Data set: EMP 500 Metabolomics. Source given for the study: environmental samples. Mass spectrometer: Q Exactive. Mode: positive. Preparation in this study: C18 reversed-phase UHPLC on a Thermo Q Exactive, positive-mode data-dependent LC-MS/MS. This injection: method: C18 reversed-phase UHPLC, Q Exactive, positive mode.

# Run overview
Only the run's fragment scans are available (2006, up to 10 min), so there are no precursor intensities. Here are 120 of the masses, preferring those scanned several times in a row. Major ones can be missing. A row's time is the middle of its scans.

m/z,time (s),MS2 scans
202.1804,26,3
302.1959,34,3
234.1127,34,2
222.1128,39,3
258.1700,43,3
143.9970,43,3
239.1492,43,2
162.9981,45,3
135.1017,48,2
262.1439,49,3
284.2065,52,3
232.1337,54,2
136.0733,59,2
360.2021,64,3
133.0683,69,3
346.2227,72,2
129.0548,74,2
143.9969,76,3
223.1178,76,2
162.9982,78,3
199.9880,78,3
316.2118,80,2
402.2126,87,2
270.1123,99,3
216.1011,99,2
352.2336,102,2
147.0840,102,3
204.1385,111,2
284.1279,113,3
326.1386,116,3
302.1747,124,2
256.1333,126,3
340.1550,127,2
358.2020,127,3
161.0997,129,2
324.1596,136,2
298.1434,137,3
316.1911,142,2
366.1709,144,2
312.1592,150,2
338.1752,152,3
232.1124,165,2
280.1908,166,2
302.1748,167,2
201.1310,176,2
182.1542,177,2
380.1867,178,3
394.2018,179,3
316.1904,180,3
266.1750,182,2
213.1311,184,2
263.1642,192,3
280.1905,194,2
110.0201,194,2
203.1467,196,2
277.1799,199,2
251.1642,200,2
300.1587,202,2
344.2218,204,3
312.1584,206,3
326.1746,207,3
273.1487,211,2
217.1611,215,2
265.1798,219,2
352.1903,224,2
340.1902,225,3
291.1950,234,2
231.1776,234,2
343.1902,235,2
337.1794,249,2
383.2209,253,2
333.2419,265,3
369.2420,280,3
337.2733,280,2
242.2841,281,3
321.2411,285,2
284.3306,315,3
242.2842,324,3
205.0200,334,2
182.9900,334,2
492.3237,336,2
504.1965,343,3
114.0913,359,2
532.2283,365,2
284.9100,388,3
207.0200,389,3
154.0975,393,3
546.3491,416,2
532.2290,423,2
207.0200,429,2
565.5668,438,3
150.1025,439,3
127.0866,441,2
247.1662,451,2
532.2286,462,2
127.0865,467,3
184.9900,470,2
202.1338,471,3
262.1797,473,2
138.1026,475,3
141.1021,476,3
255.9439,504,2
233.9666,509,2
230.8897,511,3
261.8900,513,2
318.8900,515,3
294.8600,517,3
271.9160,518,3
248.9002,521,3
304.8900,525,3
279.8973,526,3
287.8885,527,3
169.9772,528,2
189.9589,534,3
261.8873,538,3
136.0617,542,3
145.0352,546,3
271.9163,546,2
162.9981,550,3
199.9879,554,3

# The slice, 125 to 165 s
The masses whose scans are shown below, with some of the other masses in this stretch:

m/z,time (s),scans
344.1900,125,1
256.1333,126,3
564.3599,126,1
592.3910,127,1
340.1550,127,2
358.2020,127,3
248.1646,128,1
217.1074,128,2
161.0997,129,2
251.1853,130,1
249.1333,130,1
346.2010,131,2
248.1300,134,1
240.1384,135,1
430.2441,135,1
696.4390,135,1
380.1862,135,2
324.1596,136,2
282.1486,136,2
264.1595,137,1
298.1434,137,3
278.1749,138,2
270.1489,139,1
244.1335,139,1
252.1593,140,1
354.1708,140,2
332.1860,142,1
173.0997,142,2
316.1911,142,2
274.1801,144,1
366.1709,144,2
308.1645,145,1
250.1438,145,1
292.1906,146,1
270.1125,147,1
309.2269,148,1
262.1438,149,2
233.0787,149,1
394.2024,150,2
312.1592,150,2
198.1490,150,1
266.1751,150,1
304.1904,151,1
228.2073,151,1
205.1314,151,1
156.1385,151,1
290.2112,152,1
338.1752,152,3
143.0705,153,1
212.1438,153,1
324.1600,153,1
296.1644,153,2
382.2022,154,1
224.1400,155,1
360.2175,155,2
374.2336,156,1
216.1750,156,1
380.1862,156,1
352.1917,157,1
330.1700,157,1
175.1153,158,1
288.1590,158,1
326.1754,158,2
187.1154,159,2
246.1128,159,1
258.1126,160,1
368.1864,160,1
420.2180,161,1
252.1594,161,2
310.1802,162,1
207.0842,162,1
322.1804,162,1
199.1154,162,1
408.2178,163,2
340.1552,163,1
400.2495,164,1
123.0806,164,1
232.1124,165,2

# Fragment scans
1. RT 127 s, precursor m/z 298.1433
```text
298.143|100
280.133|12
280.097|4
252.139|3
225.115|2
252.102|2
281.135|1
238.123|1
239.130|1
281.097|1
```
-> Composition C18H20NO3+; not identified further. (p = 0.99).
Assigned peaks:
225.115 C15H15NO+•
238.123 C16H16NO+ (loss of C2H4O2)
252.102 C16H14NO2+ (loss of C2H6O)
252.139 C17H18NO+ (loss of CH2O2)
280.133 C18H18NO2+ (loss of H2O)
298.143 precursor
Possible structures for C18H19NO3 [M+H]+ (probability):
0.13 Spindomycin A, CC1C(O)C(=O)C2=C(CCC2)C12C(=O)N(C)c1ccccc12
0.07 Cc1ccc2c3c1OC1C(=O)C=CC4(O)C(C2)N(C)CCC314
0.80 something else

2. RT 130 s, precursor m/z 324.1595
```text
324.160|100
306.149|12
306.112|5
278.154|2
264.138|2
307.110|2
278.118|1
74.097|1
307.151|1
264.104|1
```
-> Composition C20H22NO3+; not identified further. (p = 0.95).
Assigned peaks:
74.097 C4H12N+
264.104 C17H14NO2+ (loss of C3H8O)
264.138 C18H18NO+ (loss of C2H4O2)
278.118 C18H16NO2+ (loss of C2H6O)
278.154 C19H20NO+ (loss of CH2O2)
306.149 C20H20NO2+ (loss of H2O)
324.160 precursor

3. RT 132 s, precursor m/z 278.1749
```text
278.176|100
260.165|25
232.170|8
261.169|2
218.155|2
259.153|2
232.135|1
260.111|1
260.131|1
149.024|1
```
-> Likely formula C16H23NO3 ([M+H]+, ion C16H24NO3+). (p = 0.90).
Assigned peaks:
149.024 C8H5O3+
218.155 C14H20NO+ (loss of C2H4O2)
232.170 C15H22NO+ (loss of CH2O2)
260.165 C16H22NO2+ (loss of H2O)
278.176 precursor
Possible structures for C16H23NO3 [M+H]+ (probability):
0.06 CC1CC2CC34C(=O)CCCN3CCCC2(O)C(=O)C14
0.05 Lycojapodine A, CC1CC2CC(=O)OC3(C1)N1CCCC(=O)C23CCC1
0.05 CC1CC2CC(=O)C3CCCN4C(=O)CCC23C4(O)C1
0.84 something else

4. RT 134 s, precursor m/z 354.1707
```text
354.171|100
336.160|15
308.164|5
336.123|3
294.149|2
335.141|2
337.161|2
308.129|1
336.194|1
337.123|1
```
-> Composition C21H24NO4+; not identified further. (p = 0.94).
Assigned peaks:
294.149 C19H20NO2+ (loss of C2H4O2)
308.129 C19H18NO3+ (loss of C2H6O)
308.164 C20H22NO2+ (loss of CH2O2)
336.160 C21H22NO3+ (loss of H2O)
354.171 precursor

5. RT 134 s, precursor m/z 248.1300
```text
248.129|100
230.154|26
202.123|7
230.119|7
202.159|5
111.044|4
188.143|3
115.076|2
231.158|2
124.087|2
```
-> Ion formula probably C14H18NO3+. This scan alone may not settle the call.

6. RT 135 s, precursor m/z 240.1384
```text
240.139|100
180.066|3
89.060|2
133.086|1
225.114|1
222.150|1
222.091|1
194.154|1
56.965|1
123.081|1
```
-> Ion formula probably C16H18NO+. Possibly formed in the source.

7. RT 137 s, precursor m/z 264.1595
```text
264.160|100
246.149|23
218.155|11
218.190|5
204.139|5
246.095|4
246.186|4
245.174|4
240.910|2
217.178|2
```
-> Likely formula C15H21NO3 ([M+H]+, ion C15H22NO3+). (p = 0.78).
Assigned peaks:
204.139 C13H18NO+ (loss of C2H4O2)
218.155 C14H20NO+ (loss of CH2O2)
246.149 C15H20NO2+ (loss of H2O)
264.160 precursor

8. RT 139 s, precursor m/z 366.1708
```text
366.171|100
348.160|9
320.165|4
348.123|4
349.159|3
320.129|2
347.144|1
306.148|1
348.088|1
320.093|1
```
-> Losses from the precursor: H2O to 348.160, CH2O2 to 320.165, C2H6O to 320.129, C2H4O2 to 306.148. No formula scored well. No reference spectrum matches.

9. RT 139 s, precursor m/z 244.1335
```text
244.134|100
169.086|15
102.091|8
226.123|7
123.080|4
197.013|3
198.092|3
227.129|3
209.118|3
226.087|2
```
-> Likely formula C15H17NO2 ([M+H]+, ion C15H18NO2+).

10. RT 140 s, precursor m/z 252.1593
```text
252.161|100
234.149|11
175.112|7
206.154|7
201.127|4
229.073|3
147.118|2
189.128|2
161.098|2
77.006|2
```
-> Composition C14H22NO3+; not identified further. (p = 0.99).
Assigned peaks:
147.118 C11H15+
175.112 C12H15O+ (loss of C2H7NO2)
189.128 C13H17O+ (loss of CH5NO2)
206.154 C13H20NO+ (loss of CH2O2)
234.149 C14H20NO2+ (loss of H2O)
252.161 precursor

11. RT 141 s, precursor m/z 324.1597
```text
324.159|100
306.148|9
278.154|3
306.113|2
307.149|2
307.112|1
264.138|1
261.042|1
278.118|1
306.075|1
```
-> Composition C20H22NO3+; not identified further. (p = 0.95).
Assigned peaks:
264.138 C18H18NO+ (loss of C2H4O2)
278.118 C18H16NO2+ (loss of C2H6O)
278.154 C19H20NO+ (loss of CH2O2)
306.148 C20H20NO2+ (loss of H2O)
324.159 precursor

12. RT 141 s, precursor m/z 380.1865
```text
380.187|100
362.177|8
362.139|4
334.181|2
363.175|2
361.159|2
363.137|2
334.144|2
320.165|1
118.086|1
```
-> Ion formula probably C23H26NO4+. (p = 0.63).
Assigned peaks:
118.086 C5H12NO2+
320.165 C21H22NO2+ (loss of C2H4O2)
334.144 C21H20NO3+ (loss of C2H6O)
334.181 C22H24NO2+ (loss of CH2O2)
362.177 C23H24NO3+ (loss of H2O)
380.187 precursor

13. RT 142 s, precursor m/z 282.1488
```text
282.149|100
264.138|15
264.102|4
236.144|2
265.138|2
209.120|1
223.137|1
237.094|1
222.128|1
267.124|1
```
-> Composition C18H20NO2+; not identified further. (p = 1.00).
Assigned peaks:
222.128 C16H16N+ (loss of C2H4O2)
236.144 C17H18N+ (loss of CH2O2)
264.138 C18H18NO+ (loss of H2O)
282.149 precursor

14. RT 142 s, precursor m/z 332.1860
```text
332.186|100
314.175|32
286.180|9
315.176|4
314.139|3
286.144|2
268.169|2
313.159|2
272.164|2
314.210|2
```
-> Composition C19H26NO4+; not identified further. (p = 1.00).
Assigned peaks:
268.169 C18H22NO+ (loss of CH2O2 + H2O)
272.164 C17H22NO2+ (loss of C2H4O2)
286.144 C17H20NO3+ (loss of C2H6O)
286.180 C18H24NO2+ (loss of CH2O2)
314.175 C19H24NO3+ (loss of H2O)
332.186 precursor

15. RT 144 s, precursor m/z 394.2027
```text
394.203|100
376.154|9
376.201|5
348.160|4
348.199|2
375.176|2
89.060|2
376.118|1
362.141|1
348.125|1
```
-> Losses from the precursor: CH2O2 to 348.199, C2H6O to 348.160. Small ions: 89.060 C4H9O2+. Often a marker: 89.060 (polyethylene glycol unit); isomers are possible. No formula scored well. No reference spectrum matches.

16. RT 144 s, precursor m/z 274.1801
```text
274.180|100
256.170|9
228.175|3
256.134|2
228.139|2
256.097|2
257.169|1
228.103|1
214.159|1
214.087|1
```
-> Composition C17H24NO2+; not identified further. (p = 0.97).
Assigned peaks:
214.159 C15H20N+ (loss of C2H4O2)
228.139 C15H18NO+ (loss of C2H6O)
228.175 C16H22N+ (loss of CH2O2)
256.170 C17H22NO+ (loss of H2O)
274.180 precursor

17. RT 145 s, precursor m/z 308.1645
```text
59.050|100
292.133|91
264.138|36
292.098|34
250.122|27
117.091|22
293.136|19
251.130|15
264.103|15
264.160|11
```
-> Likely formula C20H21NO2 ([M+H]+, ion C20H22NO2+). (p = 0.85).
Assigned peaks:
59.050 C3H7O+
117.091 C6H13O2+
250.122 C17H16NO+ (loss of C3H6O)
251.130 C17H17NO+•
264.103 C17H14NO2+ (loss of C3H8)
264.138 C18H18NO+ (loss of C2H4O)
292.133 C19H18NO2+ (loss of CH4)
Possible structures for C20H21NO2 [M+H]+ (probability):
0.50 Moxaverine, CCc1cc2cc(OC)c(OC)cc2c(Cc2ccccc2)n1
0.50 something else

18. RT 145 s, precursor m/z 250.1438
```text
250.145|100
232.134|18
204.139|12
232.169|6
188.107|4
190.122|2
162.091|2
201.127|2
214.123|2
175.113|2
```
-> Composition C14H20NO3+; not identified further. (p = 0.98).
Assigned peaks:
162.091 C10H12NO+ (loss of C4H8O2)
175.113 C12H15O+ (loss of C2H5NO2)
188.107 C12H14NO+ (loss of C2H6O2)
190.122 C12H16NO+ (loss of C2H4O2)
204.139 C13H18NO+ (loss of CH2O2)
214.123 C14H16NO+ (loss of 2 H2O)
232.134 C14H18NO2+ (loss of H2O)
250.145 precursor

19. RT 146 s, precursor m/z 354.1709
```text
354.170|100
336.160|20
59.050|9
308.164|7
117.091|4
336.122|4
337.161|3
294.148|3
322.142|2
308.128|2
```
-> Composition C21H24NO4+; not identified further. (p = 0.94).
Assigned peaks:
59.050 C3H7O+
117.091 C6H13O2+
294.148 C19H20NO2+ (loss of C2H4O2)
308.128 C19H18NO3+ (loss of C2H6O)
308.164 C20H22NO2+ (loss of CH2O2)
336.160 C21H22NO3+ (loss of H2O)
354.170 precursor

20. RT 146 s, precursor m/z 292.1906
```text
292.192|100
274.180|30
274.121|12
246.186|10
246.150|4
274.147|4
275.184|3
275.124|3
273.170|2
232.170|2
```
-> Likely formula C17H25NO3 ([M+H]+, ion C17H26NO3+). (p = 0.72).
Assigned peaks:
232.170 C15H22NO+ (loss of C2H4O2)
246.150 C15H20NO2+ (loss of C2H6O)
246.186 C16H24NO+ (loss of CH2O2)
274.180 C17H24NO2+ (loss of H2O)
292.192 precursor

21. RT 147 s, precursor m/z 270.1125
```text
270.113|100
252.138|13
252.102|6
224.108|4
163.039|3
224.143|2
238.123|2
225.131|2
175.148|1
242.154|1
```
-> Ion formula probably C16H16NO3+.

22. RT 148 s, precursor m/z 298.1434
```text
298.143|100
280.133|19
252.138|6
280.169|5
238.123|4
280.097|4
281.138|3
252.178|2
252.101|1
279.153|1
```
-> Composition C18H20NO3+; not identified further. (p = 0.99).
Assigned peaks:
238.123 C16H16NO+ (loss of C2H4O2)
252.101 C16H14NO2+ (loss of C2H6O)
252.138 C17H18NO+ (loss of CH2O2)
280.133 C18H18NO2+ (loss of H2O)
298.143 precursor

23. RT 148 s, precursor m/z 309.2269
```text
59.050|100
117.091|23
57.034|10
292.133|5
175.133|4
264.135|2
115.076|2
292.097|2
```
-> Likely formula C15H32O6 ([M+H]+, ion C15H33O6+). (p = 0.98). Class: Organooxygen compounds.
Assigned peaks:
57.034 C3H5O+
59.050 C3H7O+
117.091 C6H13O2+
175.133 C9H19O3+
Possible structures for C15H32O6 [M+H]+ (probability):
0.28 PPG (5), CC(O)COC(C)COC(C)COC(C)COC(C)CO
0.08 CC(O)COCC(C)OC(C)COCC(C)OC(C)CO
0.04 CC(O)COC(C)COCC(C)OCC(C)OCC(C)O
0.03 OCCCOCCCOCCCOCCCOCCCO
0.57 something else

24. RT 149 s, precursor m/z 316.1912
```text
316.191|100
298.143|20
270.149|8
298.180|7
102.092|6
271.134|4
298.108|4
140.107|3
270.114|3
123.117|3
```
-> Ion formula probably C19H26NO3+. (p = 0.80).
Assigned peaks:
102.092 C5H12NO+
123.117 C9H15+
140.107 C8H14NO+
270.149 C17H20NO2+ (loss of C2H6O)
271.134 C17H19O3+ (loss of C2H7N)
298.180 C19H24NO2+ (loss of H2O)
316.191 precursor

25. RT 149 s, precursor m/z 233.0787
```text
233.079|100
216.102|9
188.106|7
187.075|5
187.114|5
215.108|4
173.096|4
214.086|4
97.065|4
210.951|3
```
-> Composition C11H14NaO4+; not identified further. This scan alone may not settle the call.

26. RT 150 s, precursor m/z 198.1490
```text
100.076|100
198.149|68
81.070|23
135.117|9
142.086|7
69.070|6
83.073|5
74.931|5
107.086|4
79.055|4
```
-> Composition C11H20NO2+; not identified further. (p = 0.95).
Assigned peaks:
69.070 C5H9+
79.055 C6H7+
81.070 C6H9+
100.076 C5H10NO+ (loss of C6H10O)
107.086 C8H11+ (loss of C3H9NO2)
135.117 C10H15+ (loss of CH5NO2)
142.086 C7H12NO2+ (loss of C4H8)
198.149 precursor

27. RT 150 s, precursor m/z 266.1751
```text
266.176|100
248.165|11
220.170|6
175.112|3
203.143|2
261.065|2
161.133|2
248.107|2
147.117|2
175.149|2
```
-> Composition C15H24NO3+; not identified further. (p = 1.00).
Assigned peaks:
147.117 C11H15+
161.133 C12H17+
175.112 C12H15O+ (loss of C3H9NO2)
175.149 C13H19+ (loss of C2H5NO3)
203.143 C14H19O+ (loss of CH5NO2)
220.170 C14H22NO+ (loss of CH2O2)
248.165 C15H22NO2+ (loss of H2O)
266.176 precursor

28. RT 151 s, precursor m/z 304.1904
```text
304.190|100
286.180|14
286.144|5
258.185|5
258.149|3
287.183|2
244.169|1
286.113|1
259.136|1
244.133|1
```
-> Composition C18H26NO3+; not identified further. (p = 0.99).
Assigned peaks:
244.133 C15H18NO2+ (loss of C3H8O)
244.169 C16H22NO+ (loss of C2H4O2)
258.149 C16H20NO2+ (loss of C2H6O)
258.185 C17H24NO+ (loss of CH2O2)
286.180 C18H24NO2+ (loss of H2O)
304.190 precursor

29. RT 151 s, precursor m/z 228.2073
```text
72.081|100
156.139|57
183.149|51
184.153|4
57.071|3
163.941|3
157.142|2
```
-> Composition C12H26N3O+; not identified further. (p = 0.92).
Assigned peaks:
72.081 C4H10N+
156.139 C9H18NO+ (loss of C3H8N2)
183.149 C10H19N2O+ (loss of C2H7N)

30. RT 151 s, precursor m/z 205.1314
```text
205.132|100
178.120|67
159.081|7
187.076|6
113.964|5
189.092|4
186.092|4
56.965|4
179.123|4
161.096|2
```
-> Ion formula probably C10H18N2NaO+. This scan alone may not settle the call. (p = 0.81).
Assigned peaks:
178.120 C9H17NNaO+ (loss of HCN)
205.132 precursor

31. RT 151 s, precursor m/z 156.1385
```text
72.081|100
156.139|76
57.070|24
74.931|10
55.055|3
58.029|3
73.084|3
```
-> Composition C9H18NO+; not identified further. (p = 1.00).
Assigned peaks:
57.070 C4H9+ (loss of C5H9NO)
72.081 C4H10N+ (loss of C5H8O)
156.139 precursor

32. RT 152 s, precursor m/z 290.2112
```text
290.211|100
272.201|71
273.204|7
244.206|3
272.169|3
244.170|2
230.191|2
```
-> Likely formula C18H27NO2 ([M+H]+, ion C18H28NO2+). (p = 0.89).
Assigned peaks:
244.206 C17H26N+ (loss of CH2O2)
272.201 C18H26NO+ (loss of H2O)
290.211 precursor

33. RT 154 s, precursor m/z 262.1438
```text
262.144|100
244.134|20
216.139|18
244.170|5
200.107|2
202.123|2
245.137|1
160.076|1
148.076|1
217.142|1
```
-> Likely formula C15H19NO3 ([M+H]+, ion C15H20NO3+). (p = 0.88).
Assigned peaks:
148.076 C9H10NO+
160.076 C10H10NO+
200.107 C13H14NO+ (loss of C2H6O2)
202.123 C13H16NO+ (loss of C2H4O2)
216.139 C14H18NO+ (loss of CH2O2)
244.134 C15H18NO2+ (loss of H2O)
262.144 precursor

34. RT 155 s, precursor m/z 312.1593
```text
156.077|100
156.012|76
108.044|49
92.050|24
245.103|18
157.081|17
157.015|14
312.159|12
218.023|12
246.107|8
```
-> Ion formula probably C19H22NO3+.

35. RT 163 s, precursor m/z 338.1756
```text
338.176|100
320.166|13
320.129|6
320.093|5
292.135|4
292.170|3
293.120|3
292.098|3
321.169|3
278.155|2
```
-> Ion formula probably C21H24NO3+. (p = 0.88).
Assigned peaks:
278.155 C19H20NO+ (loss of C2H4O2)
292.135 C19H18NO2+ (loss of C2H6O)
292.170 C20H22NO+ (loss of CH2O2)
320.166 C21H22NO2+ (loss of H2O)
338.176 precursor

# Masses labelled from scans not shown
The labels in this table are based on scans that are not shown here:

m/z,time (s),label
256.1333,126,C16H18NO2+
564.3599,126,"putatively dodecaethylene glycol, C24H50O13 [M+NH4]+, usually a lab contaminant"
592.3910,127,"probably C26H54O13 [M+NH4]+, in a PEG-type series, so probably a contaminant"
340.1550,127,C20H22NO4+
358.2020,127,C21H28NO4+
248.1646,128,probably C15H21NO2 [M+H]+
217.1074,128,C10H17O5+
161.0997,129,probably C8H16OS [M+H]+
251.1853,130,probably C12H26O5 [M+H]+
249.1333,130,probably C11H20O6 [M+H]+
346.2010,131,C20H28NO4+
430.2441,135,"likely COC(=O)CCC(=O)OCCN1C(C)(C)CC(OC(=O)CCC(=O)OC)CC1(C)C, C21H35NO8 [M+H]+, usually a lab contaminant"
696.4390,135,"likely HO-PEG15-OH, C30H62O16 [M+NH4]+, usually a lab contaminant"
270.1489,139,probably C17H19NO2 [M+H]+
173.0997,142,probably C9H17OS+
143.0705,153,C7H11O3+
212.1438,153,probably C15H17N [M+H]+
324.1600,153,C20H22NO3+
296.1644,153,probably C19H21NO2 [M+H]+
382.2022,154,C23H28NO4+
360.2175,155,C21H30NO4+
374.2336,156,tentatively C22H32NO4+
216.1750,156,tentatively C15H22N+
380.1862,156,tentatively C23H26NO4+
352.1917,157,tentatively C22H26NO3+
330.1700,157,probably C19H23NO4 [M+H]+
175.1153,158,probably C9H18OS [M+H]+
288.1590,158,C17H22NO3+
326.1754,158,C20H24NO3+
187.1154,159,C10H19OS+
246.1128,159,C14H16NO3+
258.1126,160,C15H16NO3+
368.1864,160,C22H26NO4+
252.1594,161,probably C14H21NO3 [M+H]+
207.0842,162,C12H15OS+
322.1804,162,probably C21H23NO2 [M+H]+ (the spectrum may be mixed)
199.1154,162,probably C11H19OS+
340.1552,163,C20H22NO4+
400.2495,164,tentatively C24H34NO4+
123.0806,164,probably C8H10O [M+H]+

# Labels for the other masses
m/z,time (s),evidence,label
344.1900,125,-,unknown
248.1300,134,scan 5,tentatively C14H18NO3+
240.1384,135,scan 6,tentatively C16H18NO+
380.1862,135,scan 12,tentatively C23H26NO4+
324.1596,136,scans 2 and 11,C20H22NO3+
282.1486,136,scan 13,C18H20NO2+
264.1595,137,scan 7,probably C15H21NO3 [M+H]+
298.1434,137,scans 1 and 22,C18H20NO3+
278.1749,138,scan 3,probably C16H23NO3 [M+H]+
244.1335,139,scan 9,probably C15H17NO2 [M+H]+
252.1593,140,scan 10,C14H22NO3+
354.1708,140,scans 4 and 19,C21H24NO4+
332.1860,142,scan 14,C19H26NO4+
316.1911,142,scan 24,tentatively C19H26NO3+
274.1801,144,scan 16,C17H24NO2+
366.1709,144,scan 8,unknown
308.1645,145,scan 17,probably C20H21NO2 [M+H]+
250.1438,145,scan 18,C14H20NO3+
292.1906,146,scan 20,probably C17H25NO3 [M+H]+
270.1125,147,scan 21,tentatively C16H16NO3+
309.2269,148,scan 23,probably C15H32O6 [M+H]+
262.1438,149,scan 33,probably C15H19NO3 [M+H]+
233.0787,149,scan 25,probably C11H14NaO4+
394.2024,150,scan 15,unknown
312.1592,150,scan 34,tentatively C19H22NO3+
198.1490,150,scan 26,C11H20NO2+
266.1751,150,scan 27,C15H24NO3+
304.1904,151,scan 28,C18H26NO3+
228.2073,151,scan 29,C12H26N3O+
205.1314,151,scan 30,tentatively C10H18N2NaO+
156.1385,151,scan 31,C9H18NO+
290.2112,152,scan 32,probably C18H27NO2 [M+H]+
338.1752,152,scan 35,tentatively C21H24NO3+
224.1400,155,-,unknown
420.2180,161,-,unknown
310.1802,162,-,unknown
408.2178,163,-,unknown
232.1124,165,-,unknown